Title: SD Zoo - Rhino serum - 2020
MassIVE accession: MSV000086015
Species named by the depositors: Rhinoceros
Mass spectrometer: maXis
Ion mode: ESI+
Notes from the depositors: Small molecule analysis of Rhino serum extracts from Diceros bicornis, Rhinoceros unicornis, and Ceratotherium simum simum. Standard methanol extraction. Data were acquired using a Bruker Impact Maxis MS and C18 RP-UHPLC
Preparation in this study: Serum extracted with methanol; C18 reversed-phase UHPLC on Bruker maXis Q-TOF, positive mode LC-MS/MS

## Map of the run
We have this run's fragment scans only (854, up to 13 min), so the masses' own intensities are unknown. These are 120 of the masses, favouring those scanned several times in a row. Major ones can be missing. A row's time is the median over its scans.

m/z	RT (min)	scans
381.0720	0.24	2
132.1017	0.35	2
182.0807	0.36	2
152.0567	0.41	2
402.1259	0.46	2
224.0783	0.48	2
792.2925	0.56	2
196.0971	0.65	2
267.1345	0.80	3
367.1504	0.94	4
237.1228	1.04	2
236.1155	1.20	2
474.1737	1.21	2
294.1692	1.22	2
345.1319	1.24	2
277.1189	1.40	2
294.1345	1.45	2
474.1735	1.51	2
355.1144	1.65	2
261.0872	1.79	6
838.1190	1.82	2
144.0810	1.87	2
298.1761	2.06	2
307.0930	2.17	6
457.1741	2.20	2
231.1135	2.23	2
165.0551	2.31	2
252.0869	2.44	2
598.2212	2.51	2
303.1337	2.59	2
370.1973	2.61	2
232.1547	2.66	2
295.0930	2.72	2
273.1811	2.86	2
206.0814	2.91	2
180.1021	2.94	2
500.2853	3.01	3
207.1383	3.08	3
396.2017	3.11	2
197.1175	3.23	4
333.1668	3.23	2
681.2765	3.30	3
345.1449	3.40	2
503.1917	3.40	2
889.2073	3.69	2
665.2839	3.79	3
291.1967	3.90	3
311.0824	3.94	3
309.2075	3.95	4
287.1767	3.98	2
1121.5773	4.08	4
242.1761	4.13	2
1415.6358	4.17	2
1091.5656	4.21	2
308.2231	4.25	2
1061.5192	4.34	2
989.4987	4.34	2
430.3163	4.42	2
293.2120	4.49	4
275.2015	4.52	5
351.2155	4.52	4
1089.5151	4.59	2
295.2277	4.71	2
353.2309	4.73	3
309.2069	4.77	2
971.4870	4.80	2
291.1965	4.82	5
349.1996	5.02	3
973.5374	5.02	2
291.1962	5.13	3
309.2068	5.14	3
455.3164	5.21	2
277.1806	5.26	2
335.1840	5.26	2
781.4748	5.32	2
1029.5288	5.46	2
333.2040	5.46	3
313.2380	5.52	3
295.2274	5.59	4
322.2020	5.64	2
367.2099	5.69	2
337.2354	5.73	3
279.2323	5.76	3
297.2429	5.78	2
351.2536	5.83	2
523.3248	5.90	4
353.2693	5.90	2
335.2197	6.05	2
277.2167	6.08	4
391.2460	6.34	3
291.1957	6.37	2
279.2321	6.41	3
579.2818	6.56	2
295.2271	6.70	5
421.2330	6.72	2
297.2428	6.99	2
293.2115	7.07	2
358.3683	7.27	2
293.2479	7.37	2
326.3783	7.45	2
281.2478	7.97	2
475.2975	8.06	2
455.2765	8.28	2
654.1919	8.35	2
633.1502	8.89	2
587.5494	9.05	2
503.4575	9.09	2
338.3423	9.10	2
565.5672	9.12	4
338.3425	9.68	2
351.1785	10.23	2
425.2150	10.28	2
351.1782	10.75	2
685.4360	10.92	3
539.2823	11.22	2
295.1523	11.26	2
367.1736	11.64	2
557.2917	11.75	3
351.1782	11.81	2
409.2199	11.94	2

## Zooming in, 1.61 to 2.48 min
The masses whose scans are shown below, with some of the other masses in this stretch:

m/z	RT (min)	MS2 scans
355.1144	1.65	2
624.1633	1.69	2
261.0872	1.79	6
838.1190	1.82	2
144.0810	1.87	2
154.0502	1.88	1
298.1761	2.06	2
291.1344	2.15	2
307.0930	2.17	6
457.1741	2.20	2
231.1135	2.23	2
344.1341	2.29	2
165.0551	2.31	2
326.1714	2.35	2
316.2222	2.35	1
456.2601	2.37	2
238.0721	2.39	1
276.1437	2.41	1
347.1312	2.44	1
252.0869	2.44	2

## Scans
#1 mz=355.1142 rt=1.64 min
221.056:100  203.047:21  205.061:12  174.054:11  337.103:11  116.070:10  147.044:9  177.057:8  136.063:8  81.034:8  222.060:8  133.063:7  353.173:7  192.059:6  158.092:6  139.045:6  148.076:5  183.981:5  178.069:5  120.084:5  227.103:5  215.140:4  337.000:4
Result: C15H19N2O8+; most likely C15H18N2O8 as [M+H]+. No structure assigned. A better scan would help confirm this. Confidence 0.83.
Fragment ions:
- 337.103 = C15H17N2O7+ (loss of H2O)
- 227.103 = C10H15N2O4+ (loss of C5H4O4)
- 221.056 = C10H9N2O4+ (loss of C5H10O4)
- 205.061 = C10H9N2O3+ (loss of C5H10O5)
- 203.047 = C10H7N2O3+ (loss of C5H12O5)
- 148.076 = C9H10NO+
- 147.044 = C9H7O2+
- 116.070 = C5H10NO2+
- 81.034 = C5H5O+

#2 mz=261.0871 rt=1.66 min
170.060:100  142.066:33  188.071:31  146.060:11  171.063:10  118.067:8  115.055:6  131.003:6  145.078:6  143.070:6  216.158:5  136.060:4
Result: Tentatively O=C(O)C1Cc2c([nH]c3ccccc23)C(C(=O)O)N1 (C13H12N2O4, [M+H]+). Confidence 0.57.
Fragment ions:
- 188.071 = C11H10NO2+ (loss of C2H3NO2)
- 170.060 = C11H8NO+ (loss of C2H5NO3)
- 146.060 = C9H8NO+ (loss of C4H5NO3)
- 142.066 = C10H8N+ (loss of C3H5NO4)
- 118.067 = C8H8N+ (loss of C5H5NO4)
- 115.055 = C9H7+ (loss of C4H6N2O4)
Chance of each structure for C13H12N2O4 [M+H]+:
- O=C(O)C1Cc2c([nH]c3ccccc23)C(C(=O)O)N1, p=57%
- something else, p=43%

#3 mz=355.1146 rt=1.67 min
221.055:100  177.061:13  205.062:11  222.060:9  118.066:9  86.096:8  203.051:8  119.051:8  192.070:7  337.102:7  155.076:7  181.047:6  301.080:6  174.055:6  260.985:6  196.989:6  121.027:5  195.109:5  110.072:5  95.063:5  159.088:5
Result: C15H19N2O8+; most likely C15H18N2O8 as [M+H]+. No structure assigned. Confidence 0.85.
Fragment ions:
- 205.062 = C10H9N2O3+ (loss of C5H10O5)
- 203.051 = C3H11N2O8+ (loss of C12H8)
- 181.047 = C4H9N2O6+ (loss of C11H10O2)
- 174.055 = C10H8NO2+ (loss of C5H11NO6)
- 118.066 = C8H8N+
- 86.096 = C5H12N+

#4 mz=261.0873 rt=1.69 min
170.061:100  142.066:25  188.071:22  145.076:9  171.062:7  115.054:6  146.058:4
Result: Tentatively O=C(O)C1Cc2c([nH]c3ccccc23)C(C(=O)O)N1 (C13H12N2O4, [M+H]+). Confidence 0.58.
Fragment ions:
- 188.071 = C11H10NO2+ (loss of C2H3NO2)
- 170.061 = C11H8NO+ (loss of C2H5NO3)
- 145.076 = C9H9N2+ (loss of C4H4O4)
- 142.066 = C10H8N+ (loss of C3H5NO4)
- 115.054 = C9H7+ (loss of C4H6N2O4)
Chance of each structure for C13H12N2O4 [M+H]+:
- O=C(O)C1Cc2c([nH]c3ccccc23)C(C(=O)O)N1, p=58%
- something else, p=42%

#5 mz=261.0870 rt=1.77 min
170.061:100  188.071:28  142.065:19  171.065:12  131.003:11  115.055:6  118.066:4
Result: Tentatively O=C(O)C1Cc2c([nH]c3ccccc23)C(C(=O)O)N1 (C13H12N2O4, [M+H]+). Confidence 0.57.
Fragment ions:
- 188.071 = C11H10NO2+ (loss of C2H3NO2)
- 170.061 = C11H8NO+ (loss of C2H5NO3)
- 142.065 = C10H8N+ (loss of C3H5NO4)
- 118.066 = C8H8N+ (loss of C5H5NO4)
- 115.055 = C9H7+ (loss of C4H6N2O4)
Chance of each structure for C13H12N2O4 [M+H]+:
- O=C(O)C1Cc2c([nH]c3ccccc23)C(C(=O)O)N1, p=57%
- something else, p=43%

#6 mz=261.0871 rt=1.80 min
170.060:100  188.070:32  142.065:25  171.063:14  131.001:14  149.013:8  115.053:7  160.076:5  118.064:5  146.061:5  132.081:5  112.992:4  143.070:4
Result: Tentatively O=C(O)C1Cc2c([nH]c3ccccc23)C(C(=O)O)N1 (C13H12N2O4, [M+H]+). Confidence 0.57.
Fragment ions:
- 188.070 = C11H10NO2+ (loss of C2H3NO2)
- 170.060 = C11H8NO+ (loss of C2H5NO3)
- 160.076 = C10H10NO+ (loss of C3H3NO3)
- 146.061 = C9H8NO+ (loss of C4H5NO3)
- 142.065 = C10H8N+ (loss of C3H5NO4)
- 132.081 = C9H10N+ (loss of C4H3NO4)
Chance of each structure for C13H12N2O4 [M+H]+:
- O=C(O)C1Cc2c([nH]c3ccccc23)C(C(=O)O)N1, p=57%
- something else, p=43%

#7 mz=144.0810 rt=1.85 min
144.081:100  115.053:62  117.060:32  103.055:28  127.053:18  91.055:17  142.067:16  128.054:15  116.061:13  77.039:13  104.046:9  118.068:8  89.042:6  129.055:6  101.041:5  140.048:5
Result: Small ions: 103.055 C8H7+, 91.055 C7H7+, 77.039 C6H5+. Possible markers: 91.055 (benzyl or tropylium). Formula: undetermined. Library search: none.

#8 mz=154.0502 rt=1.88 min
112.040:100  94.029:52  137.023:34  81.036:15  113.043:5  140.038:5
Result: C7H8NO3+; most likely C7H7NO3 as [M+H]+. No structure assigned. Confidence 0.96.
Fragment ions:
- 137.023 = C7H5O3+ (loss of NH3)
- 112.040 = C5H6NO2+ (loss of C2H2O)
- 94.029 = C5H4NO+ (loss of C2H4O2)

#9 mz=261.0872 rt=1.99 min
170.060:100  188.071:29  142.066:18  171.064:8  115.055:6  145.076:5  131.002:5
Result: Tentatively O=C(O)C1Cc2c([nH]c3ccccc23)C(C(=O)O)N1 (C13H12N2O4, [M+H]+). Confidence 0.58.
Fragment ions:
- 188.071 = C11H10NO2+ (loss of C2H3NO2)
- 170.060 = C11H8NO+ (loss of C2H5NO3)
- 145.076 = C9H9N2+ (loss of C4H4O4)
- 142.066 = C10H8N+ (loss of C3H5NO4)
- 115.055 = C9H7+ (loss of C4H6N2O4)
Chance of each structure for C13H12N2O4 [M+H]+:
- O=C(O)C1Cc2c([nH]c3ccccc23)C(C(=O)O)N1, p=58%
- something else, p=42%

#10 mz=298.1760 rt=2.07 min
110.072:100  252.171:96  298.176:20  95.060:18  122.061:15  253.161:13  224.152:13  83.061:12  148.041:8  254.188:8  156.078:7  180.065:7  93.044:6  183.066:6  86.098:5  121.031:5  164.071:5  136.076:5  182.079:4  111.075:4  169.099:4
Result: C14H24N3O4+; most likely C14H23N3O4 as [M+H]+. No structure assigned. Confidence 0.85. Class: Carboxylic acids and derivatives.
Fragment ions:
- 298.176 = precursor
- 254.188 = C13H24N3O2+ (loss of CO2)
- 252.171 = C13H22N3O2+ (loss of CH2O2)
- 224.152 = C12H20N2O2+•
- 183.066 = C9H11O4+ (loss of C5H13N3)
- 180.065 = C9H10NO3+ (loss of C5H14N2O)
- 169.099 = C8H13N2O2+ (loss of C6H11NO2)
- 164.071 = C9H10NO2+ (loss of C5H14N2O2)
- 156.078 = C6H10N3O2+ (loss of C8H14O2)
- 136.076 = C8H10NO+ (loss of C6H14N2O3)
- 122.061 = C7H8NO+ (loss of C7H16N2O3)
- 110.072 = C5H8N3+ (loss of C9H16O4)
- 95.060 = C5H7N2+
- 93.044 = C5H5N2+
- 83.061 = C4H7N2+
Chance of each structure for C14H23N3O4 [M+H]+:
- CCCCCCC(NC(Cc1cnc[nH]1)C(=O)O)C(=O)O, p=39%
- CCCCCC(O)CC(=O)NC(Cc1cnc[nH]1)C(=O)O (in silico), p=6%
- CC1(C)COC(CCNC(Cc2cnc[nH]2)C(=O)O)OC1, p=5%
- something else, p=50%

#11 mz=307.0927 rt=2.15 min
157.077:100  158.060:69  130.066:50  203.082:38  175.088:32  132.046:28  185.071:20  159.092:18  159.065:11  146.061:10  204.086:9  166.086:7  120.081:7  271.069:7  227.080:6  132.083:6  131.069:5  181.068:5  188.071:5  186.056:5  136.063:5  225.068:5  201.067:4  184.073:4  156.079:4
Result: C14H15N2O6+; most likely C14H14N2O6 as [M+H]+. No structure assigned. A better scan would help confirm this. Confidence 0.70.
Fragment ions:
- 225.068 = C13H9N2O2+
- 203.082 = C11H11N2O2+ (loss of C3H4O4)
- 201.067 = C11H9N2O2+ (loss of C3H6O4)
- 188.071 = C11H10NO2+ (loss of C3H5NO4)
- 186.056 = C11H8NO2+ (loss of C3H7NO4)
- 185.071 = C11H9N2O+ (loss of C3H6O5)
- 175.088 = C10H11N2O+ (loss of C4H4O5)
- 166.086 = C9H12NO2+ (loss of C5H3NO4)
- 159.092 = C10H11N2+ (loss of C4H4O6)
- 158.060 = C10H8NO+ (loss of C4H7NO5)
- 157.077 = C10H9N2+ (loss of C4H6O6)
- 146.061 = C9H8NO+ (loss of C5H7NO5)
- 132.046 = C8H6NO+ (loss of C6H9NO5)
- 130.066 = C9H8N+ (loss of C5H7NO6)
- 120.081 = C8H10N+ (loss of C6H5NO6)

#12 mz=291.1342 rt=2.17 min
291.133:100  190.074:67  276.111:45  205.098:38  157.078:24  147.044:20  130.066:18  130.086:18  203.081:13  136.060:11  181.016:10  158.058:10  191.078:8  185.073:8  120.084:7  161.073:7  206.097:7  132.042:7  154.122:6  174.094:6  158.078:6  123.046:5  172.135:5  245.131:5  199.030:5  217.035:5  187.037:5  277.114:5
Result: C15H19N2O4+; most likely C15H18N2O4 as [M+H]+. No structure assigned. Confidence 0.94.
Fragment ions:
- 291.133 = precursor
- 276.111 = C14H16N2O4+•
- 245.131 = C14H17N2O2+ (loss of CH2O2)
- 205.098 = C11H13N2O2+ (loss of C4H6O2)
- 190.074 = C10H10N2O2+•
- 157.078 = C10H9N2+ (loss of C5H10O4)
- 147.044 = C9H7O2+ (loss of C6H12N2O2)
- 136.060 = C4H10NO4+ (loss of C11H9N)
- 130.086 = C6H12NO2+ (loss of C9H7NO2)
- 130.066 = C9H8N+ (loss of C6H11NO4)
Chance of each structure for C15H18N2O4 [M+H]+:
- CC(C)c1nc2cc3c(cc2n1CCCC(=O)O)OCO3, p=7%
- 4-[(5,7-dimethoxyisoquinolin-1-yl)amino]butanoic acid, COc1cc(OC)c2ccnc(NCCCC(=O)O)c2c1, p=3%
- something else, p=90%

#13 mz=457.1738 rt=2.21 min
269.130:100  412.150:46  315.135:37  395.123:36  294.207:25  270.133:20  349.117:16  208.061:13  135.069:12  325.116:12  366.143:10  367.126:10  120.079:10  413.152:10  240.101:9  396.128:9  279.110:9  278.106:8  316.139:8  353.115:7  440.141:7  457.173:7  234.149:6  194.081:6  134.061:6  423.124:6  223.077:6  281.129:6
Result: C22H25N4O7+; most likely C22H24N4O7 as [M+H]+. No structure assigned. Confidence 0.88.
Fragment ions:
- 457.173 = precursor
- 412.150 = C21H22N3O6+ (loss of CH3NO)
- 395.123 = C21H19N2O6+ (loss of CH6N2O)
- 367.126 = C15H19N4O7+ (loss of C7H6)
- 366.143 = C17H22N2O7+•
- 353.115 = C19H17N2O5+ (loss of C3H8N2O2)
- 349.117 = C15H17N4O6+ (loss of C7H8O)
- 325.116 = C13H17N4O6+ (loss of C9H8O)
- 315.135 = C17H19N2O4+ (loss of C5H6N2O3)
- 281.129 = C17H17N2O2+ (loss of C5H8N2O5)
- 279.110 = C12H15N4O4+ (loss of C10H10O3)
- 269.130 = C16H17N2O2+ (loss of C6H8N2O5)
- 223.077 = C15H11O2+
- 208.061 = C10H10NO4+
- 194.081 = C10H12NO3+
- 135.069 = C8H9NO+•
- 134.061 = C8H8NO+
Chance of each structure for C22H24N4O7 [M+H]+:
- NC(=O)CC1NC(=O)C(N)Cc2ccc(O)c(c2)Oc2ccc(cc2)CC(C(=O)O)NC1=O, p=46%
- NC(=O)CC1NC(=O)C(N)Cc2ccc(O)c(c2)Oc2cccc(c2)CC(C(=O)O)NC1=O, p=10%
- something else, p=44%

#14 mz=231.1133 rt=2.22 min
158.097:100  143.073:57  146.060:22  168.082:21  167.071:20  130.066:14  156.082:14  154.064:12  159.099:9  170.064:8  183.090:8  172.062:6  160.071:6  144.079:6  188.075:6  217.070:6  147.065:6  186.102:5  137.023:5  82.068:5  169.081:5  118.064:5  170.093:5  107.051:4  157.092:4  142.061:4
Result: Likely Tetrahydroharman-3-carboxylic acid, CC1NC(C(=O)O)Cc2c1[nH]c1ccccc21 (C13H14N2O2, [M+H]+). Confidence 0.80. Class: Harmala alkaloids. A better scan would help confirm this.
Fragment ions:
- 168.082 = C12H10N+ (loss of CH5NO2)
- 158.097 = C11H12N+ (loss of C2H3NO2)
- 156.082 = C11H10N+ (loss of C2H5NO2)
- 146.060 = C9H8NO+ (loss of C4H7NO)
- 143.073 = C10H9N+•
- 130.066 = C9H8N+ indolylmethyl (quinolinium)
Chance of each structure for C13H14N2O2 [M+H]+:
- Tetrahydroharman-3-carboxylic acid, CC1NC(C(=O)O)Cc2c1[nH]c1ccccc21, p=80%
- something else, p=20%

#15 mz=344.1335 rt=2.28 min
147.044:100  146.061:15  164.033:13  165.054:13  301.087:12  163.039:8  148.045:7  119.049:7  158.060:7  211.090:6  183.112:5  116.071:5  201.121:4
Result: C15H22NO8+; most likely C15H18O8 as [M+NH4]+. No structure assigned. Confidence 0.91.
Fragment ions:
- 163.039 = C9H7O3+ (loss of C6H15NO5)
- 158.060 = C10H8NO+
- 147.044 = C9H7O2+ (loss of C6H15NO6)
- 119.049 = C8H7O+
Chance of each structure for C15H18O8 [M+NH4]+:
- O=C(C=Cc1ccccc1O)OC1OC(CO)C(O)C(O)C1O, p=5%
- Coumaroyl Hexoside, O=C(C=Cc1ccc(O)cc1)OC1OC(CO)C(O)C(O)C1O, p=5%
- O=C(O)C=Cc1ccccc1OC1OC(CO)C(O)C(O)C1O, p=5%
- O=C(O)C=Cc1ccc(OC2OC(CO)C(O)C(O)C2O)cc1, p=5%
- something else, p=80%

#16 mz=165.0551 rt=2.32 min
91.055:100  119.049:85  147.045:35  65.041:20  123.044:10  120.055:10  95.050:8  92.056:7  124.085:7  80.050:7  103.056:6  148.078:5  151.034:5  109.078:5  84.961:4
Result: Ion formula C9H9O3+; adduct and structure open. Confidence 1.00.
Fragment ions:
- 147.045 = C9H7O2+ (loss of H2O)
- 123.044 = C7H7O2+ (loss of C2H2O)
- 119.049 = C8H7O+ (loss of CH2O2)
- 95.050 = C6H7O+ (loss of C3H2O2)
- 91.055 = C7H7+ (loss of C2H2O3)

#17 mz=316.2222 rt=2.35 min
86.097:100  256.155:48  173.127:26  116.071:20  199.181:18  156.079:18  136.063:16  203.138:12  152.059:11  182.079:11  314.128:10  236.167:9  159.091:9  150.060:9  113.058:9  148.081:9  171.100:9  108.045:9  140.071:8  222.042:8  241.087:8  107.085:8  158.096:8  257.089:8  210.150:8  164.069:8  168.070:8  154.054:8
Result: Small ions: 116.071 C5H10NO2+, 86.097 C5H12N+. Possible markers: 86.097 (leucine or isoleucine immonium). Formula: undetermined. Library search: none.

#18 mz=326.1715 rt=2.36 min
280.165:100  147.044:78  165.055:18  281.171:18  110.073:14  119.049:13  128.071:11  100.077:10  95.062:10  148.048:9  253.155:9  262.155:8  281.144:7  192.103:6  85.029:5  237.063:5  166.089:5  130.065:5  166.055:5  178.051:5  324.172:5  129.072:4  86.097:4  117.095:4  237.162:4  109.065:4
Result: C15H24N3O5+; most likely C15H23N3O5 as [M+H]+. No structure assigned. Confidence 0.78.
Fragment ions:
- 280.165 = C14H22N3O3+ (loss of CH2O2)
- 262.155 = C14H20N3O2+ (loss of CH2O2 + H2O)
- 253.155 = C13H21N2O3+ (loss of C2H3NO2)
- 237.162 = C13H21N2O2+ (loss of C2H3NO3)
- 192.103 = C11H14NO2+ (loss of C4H10N2O3)
- 178.051 = C9H8NO3+ (loss of C6H16N2O2)
- 165.055 = C9H9O3+ (loss of C6H15N3O2)
- 147.044 = C9H7O2+ (loss of C6H17N3O3)
- 130.065 = C9H8N+ (loss of C6H16N2O5)
- 128.071 = C6H10NO2+ (loss of C9H14N2O3)
- 119.049 = C8H7O+
- 109.065 = C7H9O+
- 100.077 = C5H10NO+
- 86.097 = C5H12N+
- 85.029 = C4H5O2+

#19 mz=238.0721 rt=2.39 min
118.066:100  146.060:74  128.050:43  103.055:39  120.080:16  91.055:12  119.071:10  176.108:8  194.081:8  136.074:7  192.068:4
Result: C11H12NO5+; most likely C11H11NO5 as [M+H]+. No structure assigned. Confidence 0.98. Class: Carboxylic acids and derivatives.
Fragment ions:
- 146.060 = C9H8NO+ (loss of C2H4O4)
- 128.050 = C9H6N+ (loss of C2H6O5)
- 118.066 = C8H8N+ (loss of C3H4O5)
- 103.055 = C8H7+ (loss of C3H5NO5)
- 91.055 = C7H7+ (loss of C4H5NO5)
Chance of each structure for C11H11NO5 [M+H]+:
- N-(carboxycarbonyl)-phenylalanine, O=C(O)C(=O)NC(Cc1ccccc1)C(=O)O, p=49%
- something else, p=51%

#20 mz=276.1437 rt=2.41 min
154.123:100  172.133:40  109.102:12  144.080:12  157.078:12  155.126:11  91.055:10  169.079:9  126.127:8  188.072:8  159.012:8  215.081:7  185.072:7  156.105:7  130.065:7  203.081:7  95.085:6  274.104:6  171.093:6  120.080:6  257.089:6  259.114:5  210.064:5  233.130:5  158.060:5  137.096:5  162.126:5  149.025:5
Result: Tentative composition C12H22NO6+. Confidence 0.80.
Fragment ions:
- 188.072 = C11H10NO2+
- 158.060 = C10H8NO+
- 154.123 = C9H16NO+ (loss of C3H6O5)
- 137.096 = C9H13O+ (loss of C3H9NO5)
- 130.065 = C9H8N+
- 109.102 = C8H13+ (loss of C4H9NO6)
- 95.085 = C7H11+ (loss of C5H11NO6)
- 91.055 = C7H7+

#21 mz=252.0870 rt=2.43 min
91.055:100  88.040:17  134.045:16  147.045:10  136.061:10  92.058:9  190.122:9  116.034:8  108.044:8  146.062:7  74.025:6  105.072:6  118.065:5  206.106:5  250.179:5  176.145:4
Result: Likely Phenylacetylaspartic acid, O=C(O)CC(NC(=O)Cc1ccccc1)C(=O)O (C12H13NO5, [M+H]+). Confidence 0.72.
Fragment ions:
- 147.045 = C9H7O2+ (loss of C3H7NO3)
- 136.061 = C4H10NO4+ (loss of C8H4O)
- 134.045 = C4H8NO4+ (piece *NC(CC(=O)O)C(=O)O)
- 118.065 = C8H8N+ (loss of C4H6O5)
- 116.034 = C4H6NO3+ (loss of C8H8O2)
- 108.044 = C6H6NO+ (loss of C6H8O4)
- 91.055 = C7H7+ benzyl/tropylium
- 88.040 = C3H6NO2+ (loss of C9H8O3)
- 74.025 = C2H4NO2+ (loss of C10H10O3)
Chance of each structure for C12H13NO5 [M+H]+:
- Phenylacetylaspartic acid, O=C(O)CC(NC(=O)Cc1ccccc1)C(=O)O, p=72%
- something else, p=28%

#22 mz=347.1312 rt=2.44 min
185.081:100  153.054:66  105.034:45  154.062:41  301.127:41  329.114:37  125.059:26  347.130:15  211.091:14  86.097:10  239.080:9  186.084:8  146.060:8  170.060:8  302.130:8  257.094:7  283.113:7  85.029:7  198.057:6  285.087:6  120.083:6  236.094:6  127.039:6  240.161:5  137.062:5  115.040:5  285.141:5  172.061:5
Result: Neutral losses: CH2O2 to 301.127. Small ions: 115.040 C5H7O3+, 86.097 C5H12N+, 85.029 C4H5O2+. Formula: undetermined. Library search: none.

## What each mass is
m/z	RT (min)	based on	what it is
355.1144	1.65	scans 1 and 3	probably C15H18N2O8 [M+H]+
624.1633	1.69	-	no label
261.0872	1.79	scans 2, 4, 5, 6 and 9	tentatively O=C(O)C1Cc2c([nH]c3ccccc23)C(C(=O)O)N1, C13H12N2O4 [M+H]+
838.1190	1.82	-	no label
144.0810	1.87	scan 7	no label
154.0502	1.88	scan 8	probably C7H7NO3 [M+H]+
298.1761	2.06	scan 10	probably C14H23N3O4 [M+H]+
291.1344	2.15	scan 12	probably C15H18N2O4 [M+H]+
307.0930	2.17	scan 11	probably C14H14N2O6 [M+H]+
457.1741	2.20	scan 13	probably C22H24N4O7 [M+H]+
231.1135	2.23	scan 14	likely Tetrahydroharman-3-carboxylic acid, C13H14N2O2 [M+H]+
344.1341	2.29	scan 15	probably C15H18O8 [M+NH4]+
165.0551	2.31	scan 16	C9H9O3+
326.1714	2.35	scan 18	probably C15H23N3O5 [M+H]+
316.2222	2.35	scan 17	no label
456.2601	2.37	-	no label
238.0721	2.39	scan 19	probably C11H11NO5 [M+H]+
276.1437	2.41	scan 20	tentatively C12H22NO6+
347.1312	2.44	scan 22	no label
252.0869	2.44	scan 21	likely Phenylacetylaspartic acid, C12H13NO5 [M+H]+